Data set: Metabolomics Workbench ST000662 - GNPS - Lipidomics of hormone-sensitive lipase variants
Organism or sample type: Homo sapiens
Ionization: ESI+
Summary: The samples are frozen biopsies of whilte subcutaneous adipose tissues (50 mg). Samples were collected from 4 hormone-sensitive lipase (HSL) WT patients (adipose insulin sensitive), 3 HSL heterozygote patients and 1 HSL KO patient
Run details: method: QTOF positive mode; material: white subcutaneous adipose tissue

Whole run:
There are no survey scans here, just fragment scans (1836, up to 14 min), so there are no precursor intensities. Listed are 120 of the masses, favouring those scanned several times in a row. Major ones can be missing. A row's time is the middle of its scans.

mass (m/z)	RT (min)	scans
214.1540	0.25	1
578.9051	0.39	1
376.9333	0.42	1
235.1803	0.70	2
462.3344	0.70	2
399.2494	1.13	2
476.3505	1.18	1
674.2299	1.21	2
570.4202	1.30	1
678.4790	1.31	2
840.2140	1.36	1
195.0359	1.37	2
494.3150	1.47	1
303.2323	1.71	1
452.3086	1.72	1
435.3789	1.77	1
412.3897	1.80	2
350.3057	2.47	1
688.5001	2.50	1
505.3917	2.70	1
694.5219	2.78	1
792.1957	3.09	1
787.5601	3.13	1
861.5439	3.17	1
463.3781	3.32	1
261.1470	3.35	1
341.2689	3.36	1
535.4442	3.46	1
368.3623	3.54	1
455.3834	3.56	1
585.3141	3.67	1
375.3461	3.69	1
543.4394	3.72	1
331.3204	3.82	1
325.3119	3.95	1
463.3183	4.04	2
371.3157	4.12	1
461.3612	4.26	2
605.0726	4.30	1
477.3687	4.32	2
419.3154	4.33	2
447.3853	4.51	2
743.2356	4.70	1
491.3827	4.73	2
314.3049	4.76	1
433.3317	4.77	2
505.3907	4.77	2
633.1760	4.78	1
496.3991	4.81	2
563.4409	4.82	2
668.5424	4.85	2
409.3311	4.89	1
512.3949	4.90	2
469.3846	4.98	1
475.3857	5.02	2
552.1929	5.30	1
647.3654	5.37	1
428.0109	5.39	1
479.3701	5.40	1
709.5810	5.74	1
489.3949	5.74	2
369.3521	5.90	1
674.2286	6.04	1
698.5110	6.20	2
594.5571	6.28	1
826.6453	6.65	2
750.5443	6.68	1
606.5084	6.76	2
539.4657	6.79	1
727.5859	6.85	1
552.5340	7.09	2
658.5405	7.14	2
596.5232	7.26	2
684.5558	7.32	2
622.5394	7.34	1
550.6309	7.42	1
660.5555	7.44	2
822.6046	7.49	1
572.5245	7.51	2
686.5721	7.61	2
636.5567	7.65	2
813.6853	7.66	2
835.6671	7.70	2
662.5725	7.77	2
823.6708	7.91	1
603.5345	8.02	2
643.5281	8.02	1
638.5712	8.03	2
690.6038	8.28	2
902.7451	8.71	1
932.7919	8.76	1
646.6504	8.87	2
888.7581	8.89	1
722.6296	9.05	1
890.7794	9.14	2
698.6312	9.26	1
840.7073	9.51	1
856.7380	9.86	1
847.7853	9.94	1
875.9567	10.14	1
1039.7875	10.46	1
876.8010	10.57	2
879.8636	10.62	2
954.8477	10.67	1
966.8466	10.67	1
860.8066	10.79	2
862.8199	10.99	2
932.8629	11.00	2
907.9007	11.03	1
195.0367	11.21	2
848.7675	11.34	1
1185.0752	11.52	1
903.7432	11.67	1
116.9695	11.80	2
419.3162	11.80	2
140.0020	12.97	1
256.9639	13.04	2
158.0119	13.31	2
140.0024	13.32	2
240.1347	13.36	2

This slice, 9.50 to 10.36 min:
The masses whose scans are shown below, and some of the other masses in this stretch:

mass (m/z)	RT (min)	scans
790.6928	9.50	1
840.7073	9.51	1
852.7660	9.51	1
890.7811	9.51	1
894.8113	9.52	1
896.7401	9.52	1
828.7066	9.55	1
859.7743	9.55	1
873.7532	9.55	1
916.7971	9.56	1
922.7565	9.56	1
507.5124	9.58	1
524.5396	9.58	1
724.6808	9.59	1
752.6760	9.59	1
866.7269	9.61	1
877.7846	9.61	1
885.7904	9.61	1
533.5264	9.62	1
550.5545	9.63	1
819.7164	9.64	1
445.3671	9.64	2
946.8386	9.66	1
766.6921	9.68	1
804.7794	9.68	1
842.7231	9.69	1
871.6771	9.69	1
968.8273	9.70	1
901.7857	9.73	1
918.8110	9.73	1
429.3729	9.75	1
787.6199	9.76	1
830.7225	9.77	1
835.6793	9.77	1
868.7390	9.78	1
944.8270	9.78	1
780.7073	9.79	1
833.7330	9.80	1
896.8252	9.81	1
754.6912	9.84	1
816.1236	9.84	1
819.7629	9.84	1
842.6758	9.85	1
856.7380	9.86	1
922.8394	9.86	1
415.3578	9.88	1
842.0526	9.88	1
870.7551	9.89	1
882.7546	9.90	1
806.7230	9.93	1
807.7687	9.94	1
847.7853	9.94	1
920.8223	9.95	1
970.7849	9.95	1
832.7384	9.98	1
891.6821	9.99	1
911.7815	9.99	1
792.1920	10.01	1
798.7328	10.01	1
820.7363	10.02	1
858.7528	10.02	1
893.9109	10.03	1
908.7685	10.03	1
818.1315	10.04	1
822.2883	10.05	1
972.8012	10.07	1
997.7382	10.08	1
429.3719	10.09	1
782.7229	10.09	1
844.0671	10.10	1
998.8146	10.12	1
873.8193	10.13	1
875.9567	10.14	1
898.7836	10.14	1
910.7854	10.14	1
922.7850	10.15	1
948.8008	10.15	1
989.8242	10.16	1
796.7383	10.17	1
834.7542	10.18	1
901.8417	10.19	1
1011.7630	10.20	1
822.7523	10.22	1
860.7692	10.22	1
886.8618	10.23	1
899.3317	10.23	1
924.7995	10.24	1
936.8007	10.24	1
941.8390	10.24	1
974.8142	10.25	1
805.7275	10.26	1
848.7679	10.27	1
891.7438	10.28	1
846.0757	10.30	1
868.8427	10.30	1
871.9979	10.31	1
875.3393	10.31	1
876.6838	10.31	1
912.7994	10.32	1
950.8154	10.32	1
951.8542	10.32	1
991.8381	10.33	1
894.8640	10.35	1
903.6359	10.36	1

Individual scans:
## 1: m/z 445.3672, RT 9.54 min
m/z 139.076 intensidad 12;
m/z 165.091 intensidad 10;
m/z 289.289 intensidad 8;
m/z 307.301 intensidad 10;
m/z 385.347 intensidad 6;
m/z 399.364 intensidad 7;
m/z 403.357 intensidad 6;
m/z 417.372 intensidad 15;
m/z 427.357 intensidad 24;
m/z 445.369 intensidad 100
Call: The ion is C29H49O3+. Estimated probability 0.98.
Annotated peaks:
  m/z 139.076 C8H11O2+
  m/z 165.091 C10H13O2+
  m/z 289.289 C21H37+ loss of C8H12O3
  m/z 307.301 C21H39O+ loss of C8H10O2
  m/z 385.347 C27H45O+ loss of C2H4O2
  m/z 399.364 C28H47O+ loss of CH2O2
  m/z 403.357 C27H47O2+ loss of C2H2O
  m/z 417.372 C28H49O2+ loss of CO
  m/z 427.357 C29H47O2+ loss of H2O
  m/z 445.369 C29H49O3+ precursor

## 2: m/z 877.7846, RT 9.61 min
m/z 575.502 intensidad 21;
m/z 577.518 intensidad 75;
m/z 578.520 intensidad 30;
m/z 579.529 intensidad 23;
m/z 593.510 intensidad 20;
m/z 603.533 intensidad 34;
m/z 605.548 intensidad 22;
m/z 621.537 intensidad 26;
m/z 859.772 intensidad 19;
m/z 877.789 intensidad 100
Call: Best ion formula, uncertain: C55H105O7+. Another ion of the same compound would help confirm this.

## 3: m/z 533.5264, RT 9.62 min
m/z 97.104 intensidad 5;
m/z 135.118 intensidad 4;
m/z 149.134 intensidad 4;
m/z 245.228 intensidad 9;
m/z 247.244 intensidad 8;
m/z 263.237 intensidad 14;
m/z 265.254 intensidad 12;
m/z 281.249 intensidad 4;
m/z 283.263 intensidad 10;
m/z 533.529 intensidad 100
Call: Best ion formula, uncertain: C36H69O2+. Another ion of the same compound would help confirm this. Estimated probability 0.74.
Annotated peaks:
  m/z 135.118 C10H15+
  m/z 245.228 C18H29+
  m/z 263.237 C18H31O+
  m/z 265.254 C18H33O+
  m/z 281.249 C18H33O2+
  m/z 283.263 C18H35O2+
  m/z 533.529 C36H69O2+ precursor

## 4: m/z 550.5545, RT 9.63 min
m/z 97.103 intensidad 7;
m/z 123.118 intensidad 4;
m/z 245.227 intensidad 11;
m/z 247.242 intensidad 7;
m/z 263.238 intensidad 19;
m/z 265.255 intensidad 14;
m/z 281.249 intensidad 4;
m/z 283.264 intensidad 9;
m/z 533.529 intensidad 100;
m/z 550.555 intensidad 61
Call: Likely formula C36H68O2 ([M+NH4]+, ion C36H72NO2+). Estimated probability 0.80.
Annotated peaks:
  m/z 245.227 C18H29+
  m/z 247.242 C18H31+
  m/z 263.238 C18H31O+
  m/z 281.249 C18H33O2+
  m/z 283.264 C18H35O2+
  m/z 533.529 C36H69O2+ loss of NH3
  m/z 550.555 C36H72NO2+ precursor

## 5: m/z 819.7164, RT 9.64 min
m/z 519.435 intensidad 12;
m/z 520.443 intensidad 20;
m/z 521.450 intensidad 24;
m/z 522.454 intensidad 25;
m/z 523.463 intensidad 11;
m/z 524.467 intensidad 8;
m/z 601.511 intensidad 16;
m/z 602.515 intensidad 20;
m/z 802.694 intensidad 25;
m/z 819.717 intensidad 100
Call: Best ion formula, uncertain: C50H95N2O6+. Another ion of the same compound would help confirm this. Estimated probability 0.67.
Annotated peaks:
  m/z 519.435 C28H59N2O6+
  m/z 522.454 C32H60NO4+
  m/z 524.467 C32H62NO4+
  m/z 601.511 C38H67NO4+•
  m/z 602.515 C38H68NO4+
  m/z 802.694 C50H92NO6+ loss of NH3
  m/z 819.717 C50H95N2O6+ precursor

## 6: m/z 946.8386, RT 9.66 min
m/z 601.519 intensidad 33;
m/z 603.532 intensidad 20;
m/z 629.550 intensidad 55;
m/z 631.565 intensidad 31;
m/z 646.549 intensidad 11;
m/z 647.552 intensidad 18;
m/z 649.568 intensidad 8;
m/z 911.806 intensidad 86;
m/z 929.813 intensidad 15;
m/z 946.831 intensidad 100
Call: Neutral losses: NH3 to 929.813, H2O + NH3 to 911.806. Formula: undetermined. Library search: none.

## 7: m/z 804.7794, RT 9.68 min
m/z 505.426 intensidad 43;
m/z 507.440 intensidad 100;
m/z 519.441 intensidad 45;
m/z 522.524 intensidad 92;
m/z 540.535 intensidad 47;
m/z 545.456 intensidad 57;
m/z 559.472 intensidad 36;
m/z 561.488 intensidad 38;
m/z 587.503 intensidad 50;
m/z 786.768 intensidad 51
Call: Best ion formula, uncertain: C52H102NO4+.

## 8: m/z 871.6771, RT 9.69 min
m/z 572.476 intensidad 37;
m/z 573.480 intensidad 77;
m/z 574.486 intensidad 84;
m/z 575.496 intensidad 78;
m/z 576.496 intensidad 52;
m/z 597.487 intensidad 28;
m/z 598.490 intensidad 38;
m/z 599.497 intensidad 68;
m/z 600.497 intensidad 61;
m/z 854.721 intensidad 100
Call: Best ion formula, uncertain: C55H92NaO6+. Another ion of the same compound would help confirm this.

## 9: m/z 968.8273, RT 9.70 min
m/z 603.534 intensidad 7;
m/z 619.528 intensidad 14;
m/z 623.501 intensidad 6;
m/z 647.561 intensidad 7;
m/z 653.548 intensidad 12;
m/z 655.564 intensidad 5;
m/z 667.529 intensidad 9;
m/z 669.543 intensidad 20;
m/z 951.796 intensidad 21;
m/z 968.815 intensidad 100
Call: Best ion formula, uncertain: C59H111NNaO7+. Another ion of the same compound would help confirm this. Estimated probability 0.77.
Annotated peaks:
  m/z 623.501 C39H68NaO4+
  m/z 653.548 C41H74NaO4+
  m/z 667.529 C41H72NaO5+
  m/z 669.543 C41H74NaO5+
  m/z 951.796 C59H108NaO7+ loss of NH3

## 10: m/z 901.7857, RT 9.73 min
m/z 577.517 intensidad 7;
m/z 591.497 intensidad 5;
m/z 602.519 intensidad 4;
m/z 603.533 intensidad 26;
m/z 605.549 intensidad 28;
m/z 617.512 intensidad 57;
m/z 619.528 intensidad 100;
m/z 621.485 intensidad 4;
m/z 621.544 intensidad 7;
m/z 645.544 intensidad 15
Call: Best ion formula, uncertain: C57H105O7+.
Annotated peaks:
  m/z 591.497 C37H67O5+
  m/z 603.533 C39H71O4+
  m/z 605.549 C39H73O4+
  m/z 617.512 C39H69O5+
  m/z 619.528 C39H71O5+
  m/z 621.544 C39H73O5+
  m/z 645.544 C41H73O5+

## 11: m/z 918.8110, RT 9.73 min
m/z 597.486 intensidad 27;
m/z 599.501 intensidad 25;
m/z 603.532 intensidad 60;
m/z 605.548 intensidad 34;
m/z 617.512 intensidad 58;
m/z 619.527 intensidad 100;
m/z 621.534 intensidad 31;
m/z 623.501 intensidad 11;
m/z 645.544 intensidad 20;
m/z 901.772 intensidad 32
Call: The ion is C57H108NO7+.

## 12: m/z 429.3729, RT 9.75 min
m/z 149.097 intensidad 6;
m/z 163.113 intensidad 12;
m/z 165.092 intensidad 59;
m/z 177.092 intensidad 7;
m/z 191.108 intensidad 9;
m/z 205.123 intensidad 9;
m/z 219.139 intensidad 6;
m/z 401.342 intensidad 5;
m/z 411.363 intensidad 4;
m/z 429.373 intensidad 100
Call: The ion is C29H49O2+. Estimated probability 0.99. Class: Prenol lipids.
Annotated peaks:
  m/z 149.097 C10H13O+
  m/z 163.113 C11H15O+
  m/z 165.092 C10H13O2+
  m/z 177.092 C11H13O2+
  m/z 191.108 C12H15O2+
  m/z 205.123 C13H17O2+
  m/z 219.139 C14H19O2+
  m/z 401.342 C27H45O2+ loss of C2H4
  m/z 411.363 C29H47O+ loss of H2O
  m/z 429.373 C29H49O2+ precursor

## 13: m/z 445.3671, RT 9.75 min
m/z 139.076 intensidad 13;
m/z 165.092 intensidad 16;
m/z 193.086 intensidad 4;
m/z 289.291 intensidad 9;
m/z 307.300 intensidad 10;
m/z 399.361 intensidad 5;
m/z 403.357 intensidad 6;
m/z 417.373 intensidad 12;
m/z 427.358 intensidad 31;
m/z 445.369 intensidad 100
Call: The ion is C29H49O3+. A better scan would help confirm this. Estimated probability 0.96.
Annotated peaks:
  m/z 139.076 C8H11O2+
  m/z 165.092 C10H13O2+
  m/z 193.086 C11H13O3+
  m/z 289.291 C21H37+ loss of C8H12O3
  m/z 307.300 C21H39O+ loss of C8H10O2
  m/z 403.357 C27H47O2+ loss of C2H2O
  m/z 417.373 C28H49O2+ loss of CO
  m/z 427.358 C29H47O2+ loss of H2O
  m/z 445.369 C29H49O3+ precursor

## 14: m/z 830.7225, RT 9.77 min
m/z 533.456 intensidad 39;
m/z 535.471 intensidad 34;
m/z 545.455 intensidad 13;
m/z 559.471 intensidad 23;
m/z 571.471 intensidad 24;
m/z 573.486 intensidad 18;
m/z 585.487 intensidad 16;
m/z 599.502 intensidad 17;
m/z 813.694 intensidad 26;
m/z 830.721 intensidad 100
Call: Level 3: TG 49:4 | C52H92O6 | [M+NH4]+.
Annotated peaks:
  m/z 533.456 C34H61O4+
  m/z 535.471 C34H63O4+
  m/z 545.455 C35H61O4+
  m/z 559.471 C36H63O4+
  m/z 571.471 C37H63O4+
  m/z 573.486 C37H65O4+
  m/z 585.487 C38H65O4+
  m/z 599.502 C39H67O4+
  m/z 813.694 C52H93O6+ loss of NH3
  m/z 830.721 C52H96NO6+ precursor

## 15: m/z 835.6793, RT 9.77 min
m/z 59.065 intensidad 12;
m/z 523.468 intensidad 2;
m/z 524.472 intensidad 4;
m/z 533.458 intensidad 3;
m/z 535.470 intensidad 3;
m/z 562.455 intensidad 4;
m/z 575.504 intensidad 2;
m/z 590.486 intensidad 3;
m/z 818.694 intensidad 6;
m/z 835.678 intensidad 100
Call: Comes out with scan 14, and together they fit one molecule, C52H92O6, as [M+NH4]+ there and [M+Na]+ here. So this ion is probably C52H92NaO6+.

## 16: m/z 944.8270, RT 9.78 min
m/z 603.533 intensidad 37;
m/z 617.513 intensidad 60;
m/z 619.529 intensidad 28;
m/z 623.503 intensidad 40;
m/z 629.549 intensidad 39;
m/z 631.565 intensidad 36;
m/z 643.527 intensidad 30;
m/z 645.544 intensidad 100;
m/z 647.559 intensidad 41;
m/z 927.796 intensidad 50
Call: Likely formula C59H106O7 ([M+NH4]+, ion C59H110NO7+). Estimated probability 0.92. Class: Glycerolipids.
Annotated peaks:
  m/z 603.533 C39H71O4+
  m/z 617.513 C39H69O5+
  m/z 619.529 C39H71O5+
  m/z 629.549 C41H73O4+
  m/z 631.565 C41H75O4+
  m/z 643.527 C41H71O5+
  m/z 645.544 C41H73O5+

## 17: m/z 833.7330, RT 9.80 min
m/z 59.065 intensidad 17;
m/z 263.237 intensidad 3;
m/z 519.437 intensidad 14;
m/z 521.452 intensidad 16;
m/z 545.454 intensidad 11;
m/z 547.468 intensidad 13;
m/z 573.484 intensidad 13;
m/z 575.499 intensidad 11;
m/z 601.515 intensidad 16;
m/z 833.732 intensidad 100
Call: Formula: undetermined. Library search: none.

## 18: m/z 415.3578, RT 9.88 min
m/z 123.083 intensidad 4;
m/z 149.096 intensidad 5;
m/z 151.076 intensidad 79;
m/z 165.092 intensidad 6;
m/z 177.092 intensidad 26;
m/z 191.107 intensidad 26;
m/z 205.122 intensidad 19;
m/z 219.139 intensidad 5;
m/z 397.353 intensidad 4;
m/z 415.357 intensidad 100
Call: The ion is C28H47O2+. Estimated probability 0.99.
Possible structures for C28H46O2 [M+H]+ (probability):
  CC(C)=CCCC(C)CCCC(C)CCCC1(C)CCc2cc(O)c(C)c(C)c2O1: 0.08
  CC(C)=CCCC(C)CCCC(C)CCCC1(C)CCc2c(C)c(O)cc(C)c2O1: 0.07
  none of these: 0.85
Annotated peaks:
  m/z 149.096 C10H13O+
  m/z 151.076 C9H11O2+
  m/z 165.092 C10H13O2+
  m/z 177.092 C11H13O2+
  m/z 191.107 C12H15O2+
  m/z 205.122 C13H17O2+
  m/z 219.139 C14H19O2+ loss of C14H28
  m/z 415.357 C28H47O2+ precursor

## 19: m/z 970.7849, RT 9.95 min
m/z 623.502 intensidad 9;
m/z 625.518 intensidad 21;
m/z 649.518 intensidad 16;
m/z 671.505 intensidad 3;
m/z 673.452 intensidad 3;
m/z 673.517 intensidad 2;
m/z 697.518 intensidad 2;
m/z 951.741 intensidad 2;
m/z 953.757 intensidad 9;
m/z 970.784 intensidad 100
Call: triacylglycerol; TG 60:11; C63H100O6; [M+NH4]+. Sum composition; the individual chains are not resolved.
Annotated peaks:
  m/z 623.502 C41H67O4+
  m/z 625.518 C41H69O4+
  m/z 649.518 C43H69O4+
  m/z 671.505 C45H67O4+
  m/z 697.518 C47H69O4+
  m/z 953.757 C63H101O6+ loss of NH3
  m/z 970.784 C63H104NO6+ precursor

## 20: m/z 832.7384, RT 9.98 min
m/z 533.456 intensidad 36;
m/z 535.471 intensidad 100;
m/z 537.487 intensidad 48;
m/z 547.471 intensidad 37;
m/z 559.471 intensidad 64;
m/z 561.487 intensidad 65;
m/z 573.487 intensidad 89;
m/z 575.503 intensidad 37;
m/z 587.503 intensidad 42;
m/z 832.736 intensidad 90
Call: triacylglycerol; TG 49:3; C52H94O6; [M+NH4]+.
Annotated peaks:
  m/z 533.456 C34H61O4+
  m/z 535.471 C34H63O4+
  m/z 537.487 C34H65O4+
  m/z 547.471 C35H63O4+
  m/z 559.471 C36H63O4+
  m/z 561.487 C36H65O4+
  m/z 573.487 C37H65O4+
  m/z 575.503 C37H67O4+
  m/z 587.503 C38H67O4+
  m/z 832.736 C52H98NO6+ precursor

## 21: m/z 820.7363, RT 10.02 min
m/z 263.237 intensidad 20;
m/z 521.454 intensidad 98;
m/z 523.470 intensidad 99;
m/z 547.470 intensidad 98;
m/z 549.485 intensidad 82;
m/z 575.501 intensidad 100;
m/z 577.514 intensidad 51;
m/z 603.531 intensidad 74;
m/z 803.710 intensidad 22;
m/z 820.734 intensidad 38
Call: Level 3: TG 48:2 | C51H94O6 | [M+NH4]+.
Annotated peaks:
  m/z 263.237 C18H31O+
  m/z 803.710 C51H95O6+ loss of NH3
  m/z 820.734 C51H98NO6+ precursor

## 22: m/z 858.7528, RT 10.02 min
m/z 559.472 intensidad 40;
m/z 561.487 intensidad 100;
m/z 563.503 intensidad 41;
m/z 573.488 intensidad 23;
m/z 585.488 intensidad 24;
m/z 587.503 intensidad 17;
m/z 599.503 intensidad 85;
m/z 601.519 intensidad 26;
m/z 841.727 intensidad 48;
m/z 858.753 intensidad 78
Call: [M+NH4]+ of TG 51:4, C54H96O6 (rule-based lipid annotation). Sum composition; the individual chains are not resolved.
Annotated peaks:
  m/z 559.472 C36H63O4+
  m/z 561.487 C36H65O4+
  m/z 563.503 C36H67O4+
  m/z 573.488 C37H65O4+
  m/z 585.488 C38H65O4+
  m/z 587.503 C38H67O4+
  m/z 599.503 C39H67O4+
  m/z 601.519 C39H69O4+
  m/z 841.727 C54H97O6+ loss of NH3
  m/z 858.753 C54H100NO6+ precursor

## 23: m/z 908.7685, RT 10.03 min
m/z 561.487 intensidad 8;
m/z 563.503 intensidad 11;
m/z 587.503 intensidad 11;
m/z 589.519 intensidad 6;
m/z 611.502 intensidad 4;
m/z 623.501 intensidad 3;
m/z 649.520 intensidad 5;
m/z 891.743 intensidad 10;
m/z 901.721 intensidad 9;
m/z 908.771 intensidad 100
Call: The ion is C58H102NO6+. Estimated probability 0.98. Class: Glycerolipids.
Annotated peaks:
  m/z 561.487 C36H65O4+
  m/z 563.503 C36H67O4+
  m/z 587.503 C38H67O4+
  m/z 589.519 C38H69O4+
  m/z 611.502 C40H67O4+
  m/z 649.520 C43H69O4+
  m/z 891.743 C58H99O6+ loss of NH3
  m/z 908.771 C58H102NO6+ precursor

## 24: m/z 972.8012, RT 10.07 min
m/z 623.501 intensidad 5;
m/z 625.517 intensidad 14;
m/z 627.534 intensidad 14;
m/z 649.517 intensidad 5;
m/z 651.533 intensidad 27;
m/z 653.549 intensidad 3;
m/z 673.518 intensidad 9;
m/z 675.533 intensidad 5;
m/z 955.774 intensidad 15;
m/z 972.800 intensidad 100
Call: Level 3: TG 60:10 | C63H102O6 | [M+NH4]+.
Annotated peaks:
  m/z 623.501 C41H67O4+
  m/z 625.517 C41H69O4+
  m/z 627.534 C41H71O4+
  m/z 649.517 C43H69O4+
  m/z 651.533 C43H71O4+
  m/z 653.549 C43H73O4+
  m/z 673.518 C45H69O4+
  m/z 675.533 C45H71O4+
  m/z 955.774 C63H103O6+ loss of NH3
  m/z 972.800 C63H106NO6+ precursor

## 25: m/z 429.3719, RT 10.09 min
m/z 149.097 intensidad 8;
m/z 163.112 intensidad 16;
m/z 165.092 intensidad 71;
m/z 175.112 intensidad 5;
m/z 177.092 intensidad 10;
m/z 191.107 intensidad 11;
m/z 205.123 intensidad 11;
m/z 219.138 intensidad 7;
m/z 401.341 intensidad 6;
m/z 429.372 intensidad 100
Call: The ion is C29H49O2+. Estimated probability 0.99. Class: Prenol lipids.
Annotated peaks:
  m/z 149.097 C10H13O+
  m/z 163.112 C11H15O+
  m/z 165.092 C10H13O2+
  m/z 175.112 C12H15O+
  m/z 177.092 C11H13O2+
  m/z 191.107 C12H15O2+
  m/z 205.123 C13H17O2+
  m/z 219.138 C14H19O2+
  m/z 401.341 C27H45O2+ loss of C2H4
  m/z 429.372 C29H49O2+ precursor

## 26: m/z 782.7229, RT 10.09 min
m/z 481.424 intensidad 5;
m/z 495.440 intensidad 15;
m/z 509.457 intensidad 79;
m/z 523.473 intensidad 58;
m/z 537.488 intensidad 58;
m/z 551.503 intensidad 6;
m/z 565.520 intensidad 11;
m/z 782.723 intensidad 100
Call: Lipid: TG 45:0 (C48H92O6, [M+NH4]+). Only the total of carbons and double bonds is known.
Annotated peaks:
  m/z 481.424 C30H57O4+
  m/z 495.440 C31H59O4+
  m/z 509.457 C32H61O4+
  m/z 523.473 C33H63O4+
  m/z 537.488 C34H65O4+
  m/z 551.503 C35H67O4+
  m/z 565.520 C36H69O4+
  m/z 782.723 C48H96NO6+ precursor

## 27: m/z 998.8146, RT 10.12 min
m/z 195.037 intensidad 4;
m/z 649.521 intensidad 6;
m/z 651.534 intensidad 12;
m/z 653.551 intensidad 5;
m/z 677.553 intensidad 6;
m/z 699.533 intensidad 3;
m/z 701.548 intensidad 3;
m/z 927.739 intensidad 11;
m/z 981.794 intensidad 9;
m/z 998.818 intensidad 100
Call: triacylglycerol; TG 62:11; C65H104O6; [M+NH4]+.
Annotated peaks:
  m/z 649.521 C43H69O4+
  m/z 651.534 C43H71O4+
  m/z 653.551 C43H73O4+
  m/z 677.553 C45H73O4+
  m/z 699.533 C47H71O4+
  m/z 981.794 C65H105O6+ loss of NH3
  m/z 998.818 C65H108NO6+ precursor

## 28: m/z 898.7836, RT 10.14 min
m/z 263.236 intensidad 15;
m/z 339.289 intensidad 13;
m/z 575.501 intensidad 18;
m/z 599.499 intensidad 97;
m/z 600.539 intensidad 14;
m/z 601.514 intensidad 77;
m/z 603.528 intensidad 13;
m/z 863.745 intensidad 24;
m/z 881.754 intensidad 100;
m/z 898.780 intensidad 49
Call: The ion is C57H104NO6+. A better scan would help confirm this.

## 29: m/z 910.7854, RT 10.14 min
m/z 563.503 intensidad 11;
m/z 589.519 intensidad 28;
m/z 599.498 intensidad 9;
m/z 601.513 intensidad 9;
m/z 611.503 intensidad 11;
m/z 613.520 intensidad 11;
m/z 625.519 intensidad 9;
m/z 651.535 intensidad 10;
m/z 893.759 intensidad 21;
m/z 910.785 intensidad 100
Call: Level 3: TG 55:6 | C58H100O6 | [M+NH4]+.
Annotated peaks:
  m/z 563.503 C36H67O4+
  m/z 589.519 C38H69O4+
  m/z 611.503 C40H67O4+
  m/z 613.520 C40H69O4+
  m/z 625.519 C41H69O4+
  m/z 651.535 C43H71O4+
  m/z 893.759 C58H101O6+ loss of NH3
  m/z 910.785 C58H104NO6+ precursor

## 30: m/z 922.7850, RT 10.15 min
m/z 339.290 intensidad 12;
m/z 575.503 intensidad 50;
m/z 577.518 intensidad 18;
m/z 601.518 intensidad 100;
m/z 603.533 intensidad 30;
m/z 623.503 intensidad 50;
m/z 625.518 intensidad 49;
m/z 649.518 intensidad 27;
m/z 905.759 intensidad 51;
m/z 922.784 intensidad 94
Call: [M+NH4]+ of TG 56:7, C59H100O6 (rule-based lipid annotation).
Annotated peaks:
  m/z 339.290 C21H39O3+
  m/z 575.503 C37H67O4+
  m/z 577.518 C37H69O4+
  m/z 601.518 C39H69O4+
  m/z 603.533 C39H71O4+
  m/z 623.503 C41H67O4+
  m/z 625.518 C41H69O4+
  m/z 649.518 C43H69O4+
  m/z 905.759 C59H101O6+ loss of NH3
  m/z 922.784 C59H104NO6+ precursor

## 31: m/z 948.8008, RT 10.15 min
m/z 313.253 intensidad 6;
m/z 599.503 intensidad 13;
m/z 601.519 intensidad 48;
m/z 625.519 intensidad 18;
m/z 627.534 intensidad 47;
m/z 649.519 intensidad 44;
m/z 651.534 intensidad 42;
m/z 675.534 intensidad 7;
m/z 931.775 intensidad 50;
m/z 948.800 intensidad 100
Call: Lipid: TG 58:8 (C61H102O6, [M+NH4]+). Only the total of carbons and double bonds is known.
Annotated peaks:
  m/z 313.253 C22H33O+
  m/z 599.503 C39H67O4+
  m/z 601.519 C39H69O4+
  m/z 625.519 C41H69O4+
  m/z 627.534 C41H71O4+
  m/z 649.519 C43H69O4+
  m/z 651.534 C43H71O4+
  m/z 675.534 C45H71O4+
  m/z 931.775 C61H103O6+ loss of NH3
  m/z 948.800 C61H106NO6+ precursor

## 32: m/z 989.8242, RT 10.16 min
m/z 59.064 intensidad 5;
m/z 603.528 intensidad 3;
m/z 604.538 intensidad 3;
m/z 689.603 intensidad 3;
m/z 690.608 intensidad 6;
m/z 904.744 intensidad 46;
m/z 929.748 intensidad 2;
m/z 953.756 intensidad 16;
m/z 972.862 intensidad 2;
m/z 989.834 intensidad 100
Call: Best ion formula, uncertain: C63H109N2O6+. Another ion of the same compound would help confirm this.

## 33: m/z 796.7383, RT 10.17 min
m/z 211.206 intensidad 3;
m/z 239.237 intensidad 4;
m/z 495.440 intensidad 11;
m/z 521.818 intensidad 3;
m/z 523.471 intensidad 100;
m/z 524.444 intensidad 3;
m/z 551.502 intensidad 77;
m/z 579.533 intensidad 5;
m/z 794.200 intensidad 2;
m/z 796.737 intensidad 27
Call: triacylglycerol; TG 46:0; C49H94O6; [M+NH4]+. Only the total of carbons and double bonds is known.
Annotated peaks:
  m/z 239.237 C16H31O+
  m/z 495.440 C31H59O4+
  m/z 523.471 C33H63O4+
  m/z 551.502 C35H67O4+
  m/z 579.533 C37H71O4+
  m/z 796.737 C49H98NO6+ precursor

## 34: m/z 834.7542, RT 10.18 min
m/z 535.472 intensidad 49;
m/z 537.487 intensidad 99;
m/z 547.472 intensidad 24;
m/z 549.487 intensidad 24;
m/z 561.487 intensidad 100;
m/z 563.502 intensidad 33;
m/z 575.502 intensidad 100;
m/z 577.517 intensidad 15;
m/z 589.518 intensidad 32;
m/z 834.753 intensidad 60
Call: Lipid: TG 49:2 (C52H96O6, [M+NH4]+).
Annotated peaks:
  m/z 535.472 C34H63O4+
  m/z 537.487 C34H65O4+
  m/z 547.472 C35H63O4+
  m/z 549.487 C35H65O4+
  m/z 561.487 C36H65O4+
  m/z 563.502 C36H67O4+
  m/z 575.502 C37H67O4+
  m/z 577.517 C37H69O4+
  m/z 589.518 C38H69O4+
  m/z 834.753 C52H100NO6+ precursor

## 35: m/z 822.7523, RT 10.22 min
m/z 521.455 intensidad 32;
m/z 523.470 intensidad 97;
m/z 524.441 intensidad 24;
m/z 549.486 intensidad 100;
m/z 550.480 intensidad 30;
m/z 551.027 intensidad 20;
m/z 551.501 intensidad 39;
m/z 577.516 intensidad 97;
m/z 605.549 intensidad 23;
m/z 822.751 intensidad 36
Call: Lipid: TG 48:1 (C51H96O6, [M+NH4]+).
Annotated peaks:
  m/z 521.455 C33H61O4+
  m/z 605.549 C39H73O4+
  m/z 822.751 C51H100NO6+ precursor

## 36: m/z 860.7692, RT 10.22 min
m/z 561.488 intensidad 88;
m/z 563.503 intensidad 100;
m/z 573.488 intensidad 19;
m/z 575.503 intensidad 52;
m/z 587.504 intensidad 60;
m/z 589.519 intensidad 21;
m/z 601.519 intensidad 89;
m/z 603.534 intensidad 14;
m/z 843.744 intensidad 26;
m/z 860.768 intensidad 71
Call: triacylglycerol; TG 51:3; C54H98O6; [M+NH4]+.
Annotated peaks:
  m/z 561.488 C36H65O4+
  m/z 563.503 C36H67O4+
  m/z 573.488 C37H65O4+
  m/z 575.503 C37H67O4+
  m/z 587.504 C38H67O4+
  m/z 589.519 C38H69O4+
  m/z 601.519 C39H69O4+
  m/z 603.534 C39H71O4+
  m/z 843.744 C54H99O6+ loss of NH3
  m/z 860.768 C54H102NO6+ precursor

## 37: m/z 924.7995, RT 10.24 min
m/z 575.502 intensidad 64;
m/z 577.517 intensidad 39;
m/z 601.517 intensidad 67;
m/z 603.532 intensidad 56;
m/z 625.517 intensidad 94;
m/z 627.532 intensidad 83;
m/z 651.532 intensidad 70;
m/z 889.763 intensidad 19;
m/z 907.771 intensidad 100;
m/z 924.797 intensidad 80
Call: Level 3: TG 56:6 | C59H102O6 | [M+NH4]+. Sum composition; the individual chains are not resolved.
Annotated peaks:
  m/z 575.502 C37H67O4+
  m/z 889.763 C59H101O5+ loss of H2O + NH3
  m/z 924.797 C59H106NO6+ precursor

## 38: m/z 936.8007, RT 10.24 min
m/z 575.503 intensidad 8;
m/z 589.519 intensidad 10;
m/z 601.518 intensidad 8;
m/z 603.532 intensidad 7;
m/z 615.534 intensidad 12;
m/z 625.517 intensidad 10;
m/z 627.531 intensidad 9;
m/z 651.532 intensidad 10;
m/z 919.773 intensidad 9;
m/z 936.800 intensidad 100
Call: The ion is C60H106NO6+. Estimated probability 0.97. Class: Glycerolipids.
Annotated peaks:
  m/z 575.503 C37H67O4+
  m/z 589.519 C38H69O4+
  m/z 601.518 C39H69O4+
  m/z 615.534 C40H71O4+
  m/z 919.773 C60H103O6+ loss of NH3
  m/z 936.800 C60H106NO6+ precursor

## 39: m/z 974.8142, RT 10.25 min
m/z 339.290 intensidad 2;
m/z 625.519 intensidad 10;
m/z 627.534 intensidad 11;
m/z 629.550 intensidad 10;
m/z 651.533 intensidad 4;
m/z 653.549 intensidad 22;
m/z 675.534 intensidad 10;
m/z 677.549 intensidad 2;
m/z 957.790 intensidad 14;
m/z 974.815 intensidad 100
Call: [M+NH4]+ of TG 60:9, C63H104O6 (rule-based lipid annotation). Only the total of carbons and double bonds is known.
Annotated peaks:
  m/z 339.290 C21H39O3+
  m/z 625.519 C41H69O4+
  m/z 627.534 C41H71O4+
  m/z 629.550 C41H73O4+
  m/z 651.533 C43H71O4+
  m/z 653.549 C43H73O4+
  m/z 675.534 C45H71O4+
  m/z 677.549 C45H73O4+
  m/z 957.790 C63H105O6+ loss of NH3
  m/z 974.815 C63H108NO6+ precursor

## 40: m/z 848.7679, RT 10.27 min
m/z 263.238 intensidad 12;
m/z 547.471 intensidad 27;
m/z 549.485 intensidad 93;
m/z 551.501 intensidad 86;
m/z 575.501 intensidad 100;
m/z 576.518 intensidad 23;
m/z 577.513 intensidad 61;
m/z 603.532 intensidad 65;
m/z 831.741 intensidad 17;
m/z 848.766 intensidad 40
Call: Best ion formula, uncertain: C53H102NO6+. Another ion of the same compound would help confirm this.

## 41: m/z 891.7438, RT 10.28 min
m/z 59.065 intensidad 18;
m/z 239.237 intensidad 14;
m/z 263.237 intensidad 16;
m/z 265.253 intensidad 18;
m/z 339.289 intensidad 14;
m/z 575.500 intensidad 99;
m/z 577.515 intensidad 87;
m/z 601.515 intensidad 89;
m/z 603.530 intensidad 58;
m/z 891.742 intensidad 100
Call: Best ion formula, uncertain: C58H99O6+. A better scan would help confirm this.

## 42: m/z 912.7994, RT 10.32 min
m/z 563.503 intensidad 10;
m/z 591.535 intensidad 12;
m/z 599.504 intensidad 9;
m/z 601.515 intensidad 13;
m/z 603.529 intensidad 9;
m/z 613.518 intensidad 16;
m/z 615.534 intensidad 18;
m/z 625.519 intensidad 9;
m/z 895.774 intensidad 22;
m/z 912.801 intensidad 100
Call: [M+NH4]+ of TG 55:5, C58H102O6 (rule-based lipid annotation).
Annotated peaks:
  m/z 563.503 C36H67O4+
  m/z 591.535 C38H71O4+
  m/z 599.504 C39H67O4+
  m/z 613.518 C40H69O4+
  m/z 615.534 C40H71O4+
  m/z 625.519 C41H69O4+
  m/z 895.774 C58H103O6+ loss of NH3
  m/z 912.801 C58H106NO6+ precursor

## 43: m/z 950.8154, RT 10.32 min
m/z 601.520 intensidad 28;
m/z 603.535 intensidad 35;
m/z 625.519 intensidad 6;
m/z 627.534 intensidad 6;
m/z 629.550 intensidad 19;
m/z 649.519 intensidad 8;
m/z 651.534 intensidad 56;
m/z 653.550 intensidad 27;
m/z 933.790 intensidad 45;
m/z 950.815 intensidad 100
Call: triacylglycerol; TG 58:7; C61H104O6; [M+NH4]+. Sum composition; the individual chains are not resolved.
Annotated peaks:
  m/z 601.520 C39H69O4+
  m/z 603.535 C39H71O4+
  m/z 625.519 C41H69O4+
  m/z 627.534 C41H71O4+
  m/z 629.550 C41H73O4+
  m/z 649.519 C43H69O4+
  m/z 651.534 C43H71O4+
  m/z 653.550 C43H73O4+
  m/z 933.790 C61H105O6+ loss of NH3
  m/z 950.815 C61H108NO6+ precursor

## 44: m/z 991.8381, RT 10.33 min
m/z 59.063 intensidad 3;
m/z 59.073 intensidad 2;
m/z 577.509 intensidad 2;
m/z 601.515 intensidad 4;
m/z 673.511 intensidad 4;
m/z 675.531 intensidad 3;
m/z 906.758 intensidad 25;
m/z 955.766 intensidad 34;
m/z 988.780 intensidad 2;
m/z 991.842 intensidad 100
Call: Best ion formula, uncertain: C63H111N2O6+. Another ion of the same compound would help confirm this.

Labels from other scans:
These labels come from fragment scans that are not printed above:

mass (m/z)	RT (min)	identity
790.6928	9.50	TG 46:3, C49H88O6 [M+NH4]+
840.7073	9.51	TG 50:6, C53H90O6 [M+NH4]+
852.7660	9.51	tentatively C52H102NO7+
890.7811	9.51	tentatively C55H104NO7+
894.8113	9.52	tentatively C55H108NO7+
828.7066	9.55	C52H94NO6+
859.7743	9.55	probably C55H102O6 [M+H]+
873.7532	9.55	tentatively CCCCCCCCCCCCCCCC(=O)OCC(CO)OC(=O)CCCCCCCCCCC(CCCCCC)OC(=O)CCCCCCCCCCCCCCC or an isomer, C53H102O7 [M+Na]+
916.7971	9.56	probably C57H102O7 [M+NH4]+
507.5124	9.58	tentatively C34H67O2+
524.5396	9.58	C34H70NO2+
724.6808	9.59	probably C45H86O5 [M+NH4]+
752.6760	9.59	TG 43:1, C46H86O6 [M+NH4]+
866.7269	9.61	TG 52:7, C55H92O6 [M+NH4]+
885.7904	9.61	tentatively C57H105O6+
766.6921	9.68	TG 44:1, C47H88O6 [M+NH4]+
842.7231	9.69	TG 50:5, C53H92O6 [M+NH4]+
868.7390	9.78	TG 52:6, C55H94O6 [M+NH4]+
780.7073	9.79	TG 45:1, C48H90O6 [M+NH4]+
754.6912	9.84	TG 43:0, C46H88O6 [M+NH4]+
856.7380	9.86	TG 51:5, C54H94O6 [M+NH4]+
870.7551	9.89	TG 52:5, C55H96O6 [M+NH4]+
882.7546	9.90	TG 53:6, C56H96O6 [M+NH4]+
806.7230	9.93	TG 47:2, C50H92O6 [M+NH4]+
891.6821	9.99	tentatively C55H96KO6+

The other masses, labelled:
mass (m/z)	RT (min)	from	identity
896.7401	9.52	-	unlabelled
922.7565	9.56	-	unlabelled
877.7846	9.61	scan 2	tentatively C55H105O7+
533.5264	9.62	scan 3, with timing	probably [M+H]+ of the molecule that gives 550.5545 (C36H68O2)
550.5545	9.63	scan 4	probably C36H68O2 [M+NH4]+
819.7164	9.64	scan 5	tentatively C50H95N2O6+
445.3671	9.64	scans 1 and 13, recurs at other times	C29H49O3+ (perhaps background, or a peak's tail)
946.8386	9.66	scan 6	unlabelled
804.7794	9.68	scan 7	tentatively C52H102NO4+
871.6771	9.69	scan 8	tentatively C55H92NaO6+
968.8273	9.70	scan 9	tentatively C59H111NNaO7+
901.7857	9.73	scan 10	tentatively C57H105O7+
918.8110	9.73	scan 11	probably C57H108NO7+
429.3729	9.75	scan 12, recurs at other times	C29H49O2+ (perhaps background, or a peak's tail)
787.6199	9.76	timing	probably [M+K]+ of the molecule that gives 766.6921 (TG 44:1)
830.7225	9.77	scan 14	TG 49:4, C52H92O6 [M+NH4]+
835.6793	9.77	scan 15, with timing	probably [M+Na]+ of the molecule that gives 830.7225 (TG 49:4)
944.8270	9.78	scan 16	probably C59H106O7 [M+NH4]+
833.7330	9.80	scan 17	unlabelled
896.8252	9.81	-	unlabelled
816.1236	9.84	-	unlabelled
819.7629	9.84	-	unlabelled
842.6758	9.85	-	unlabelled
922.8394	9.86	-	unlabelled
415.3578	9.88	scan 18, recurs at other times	C28H47O2+ (perhaps background, or a peak's tail)
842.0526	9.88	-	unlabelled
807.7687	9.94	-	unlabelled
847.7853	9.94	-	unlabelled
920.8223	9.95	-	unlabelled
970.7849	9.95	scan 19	TG 60:11, C63H100O6 [M+NH4]+
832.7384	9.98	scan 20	TG 49:3, C52H94O6 [M+NH4]+
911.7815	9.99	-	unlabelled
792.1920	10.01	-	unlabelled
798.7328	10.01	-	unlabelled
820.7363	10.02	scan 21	TG 48:2, C51H94O6 [M+NH4]+
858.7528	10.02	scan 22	TG 51:4, C54H96O6 [M+NH4]+
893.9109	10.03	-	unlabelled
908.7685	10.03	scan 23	C58H102NO6+
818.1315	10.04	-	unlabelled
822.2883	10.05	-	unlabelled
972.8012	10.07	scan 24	TG 60:10, C63H102O6 [M+NH4]+
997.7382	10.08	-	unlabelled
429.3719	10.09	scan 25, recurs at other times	C29H49O2+ (perhaps background, or a peak's tail)
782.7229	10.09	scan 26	TG 45:0, C48H92O6 [M+NH4]+
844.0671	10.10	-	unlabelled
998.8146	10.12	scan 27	TG 62:11, C65H104O6 [M+NH4]+
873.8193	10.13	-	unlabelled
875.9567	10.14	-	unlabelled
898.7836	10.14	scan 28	probably C57H104NO6+
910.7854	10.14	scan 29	TG 55:6, C58H100O6 [M+NH4]+
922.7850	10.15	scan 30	TG 56:7, C59H100O6 [M+NH4]+
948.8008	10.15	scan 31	TG 58:8, C61H102O6 [M+NH4]+
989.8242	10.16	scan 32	tentatively C63H109N2O6+
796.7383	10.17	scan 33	TG 46:0, C49H94O6 [M+NH4]+
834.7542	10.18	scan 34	TG 49:2, C52H96O6 [M+NH4]+
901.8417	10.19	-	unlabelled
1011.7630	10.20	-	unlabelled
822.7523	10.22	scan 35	TG 48:1, C51H96O6 [M+NH4]+
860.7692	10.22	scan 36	TG 51:3, C54H98O6 [M+NH4]+
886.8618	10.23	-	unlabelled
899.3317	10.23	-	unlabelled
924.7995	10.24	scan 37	TG 56:6, C59H102O6 [M+NH4]+
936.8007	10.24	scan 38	C60H106NO6+
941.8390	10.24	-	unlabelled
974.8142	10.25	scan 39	TG 60:9, C63H104O6 [M+NH4]+
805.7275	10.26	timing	probably [M+H]+ of the molecule that gives 822.7523 (TG 48:1)
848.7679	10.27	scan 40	tentatively C53H102NO6+
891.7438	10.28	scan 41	tentatively C58H99O6+
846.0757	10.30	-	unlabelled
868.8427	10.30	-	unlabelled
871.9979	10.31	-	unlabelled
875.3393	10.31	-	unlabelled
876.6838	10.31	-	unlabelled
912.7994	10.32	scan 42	TG 55:5, C58H102O6 [M+NH4]+
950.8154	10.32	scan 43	TG 58:7, C61H104O6 [M+NH4]+
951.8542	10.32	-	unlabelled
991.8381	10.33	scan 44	tentatively C63H111N2O6+
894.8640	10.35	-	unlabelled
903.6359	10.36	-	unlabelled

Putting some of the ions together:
- At 9.63 min, 2 masses probably come from one molecule, C36H68O2: 550.5545 [M+NH4]+ and 533.5264 [M+H]+.
- At 9.68 min, 2 masses probably come from one molecule, TG 44:1 (C47H88O6): 766.6921 [M+NH4]+ and 787.6199 [M+K]+.
- At 9.77 min, 2 masses probably come from one molecule, TG 49:4 (C52H92O6): 830.7225 [M+NH4]+ and 835.6793 [M+Na]+.
- At 10.22 min, 2 masses probably come from one molecule, TG 48:1 (C51H96O6): 822.7523 [M+NH4]+ and 805.7275 [M+H]+.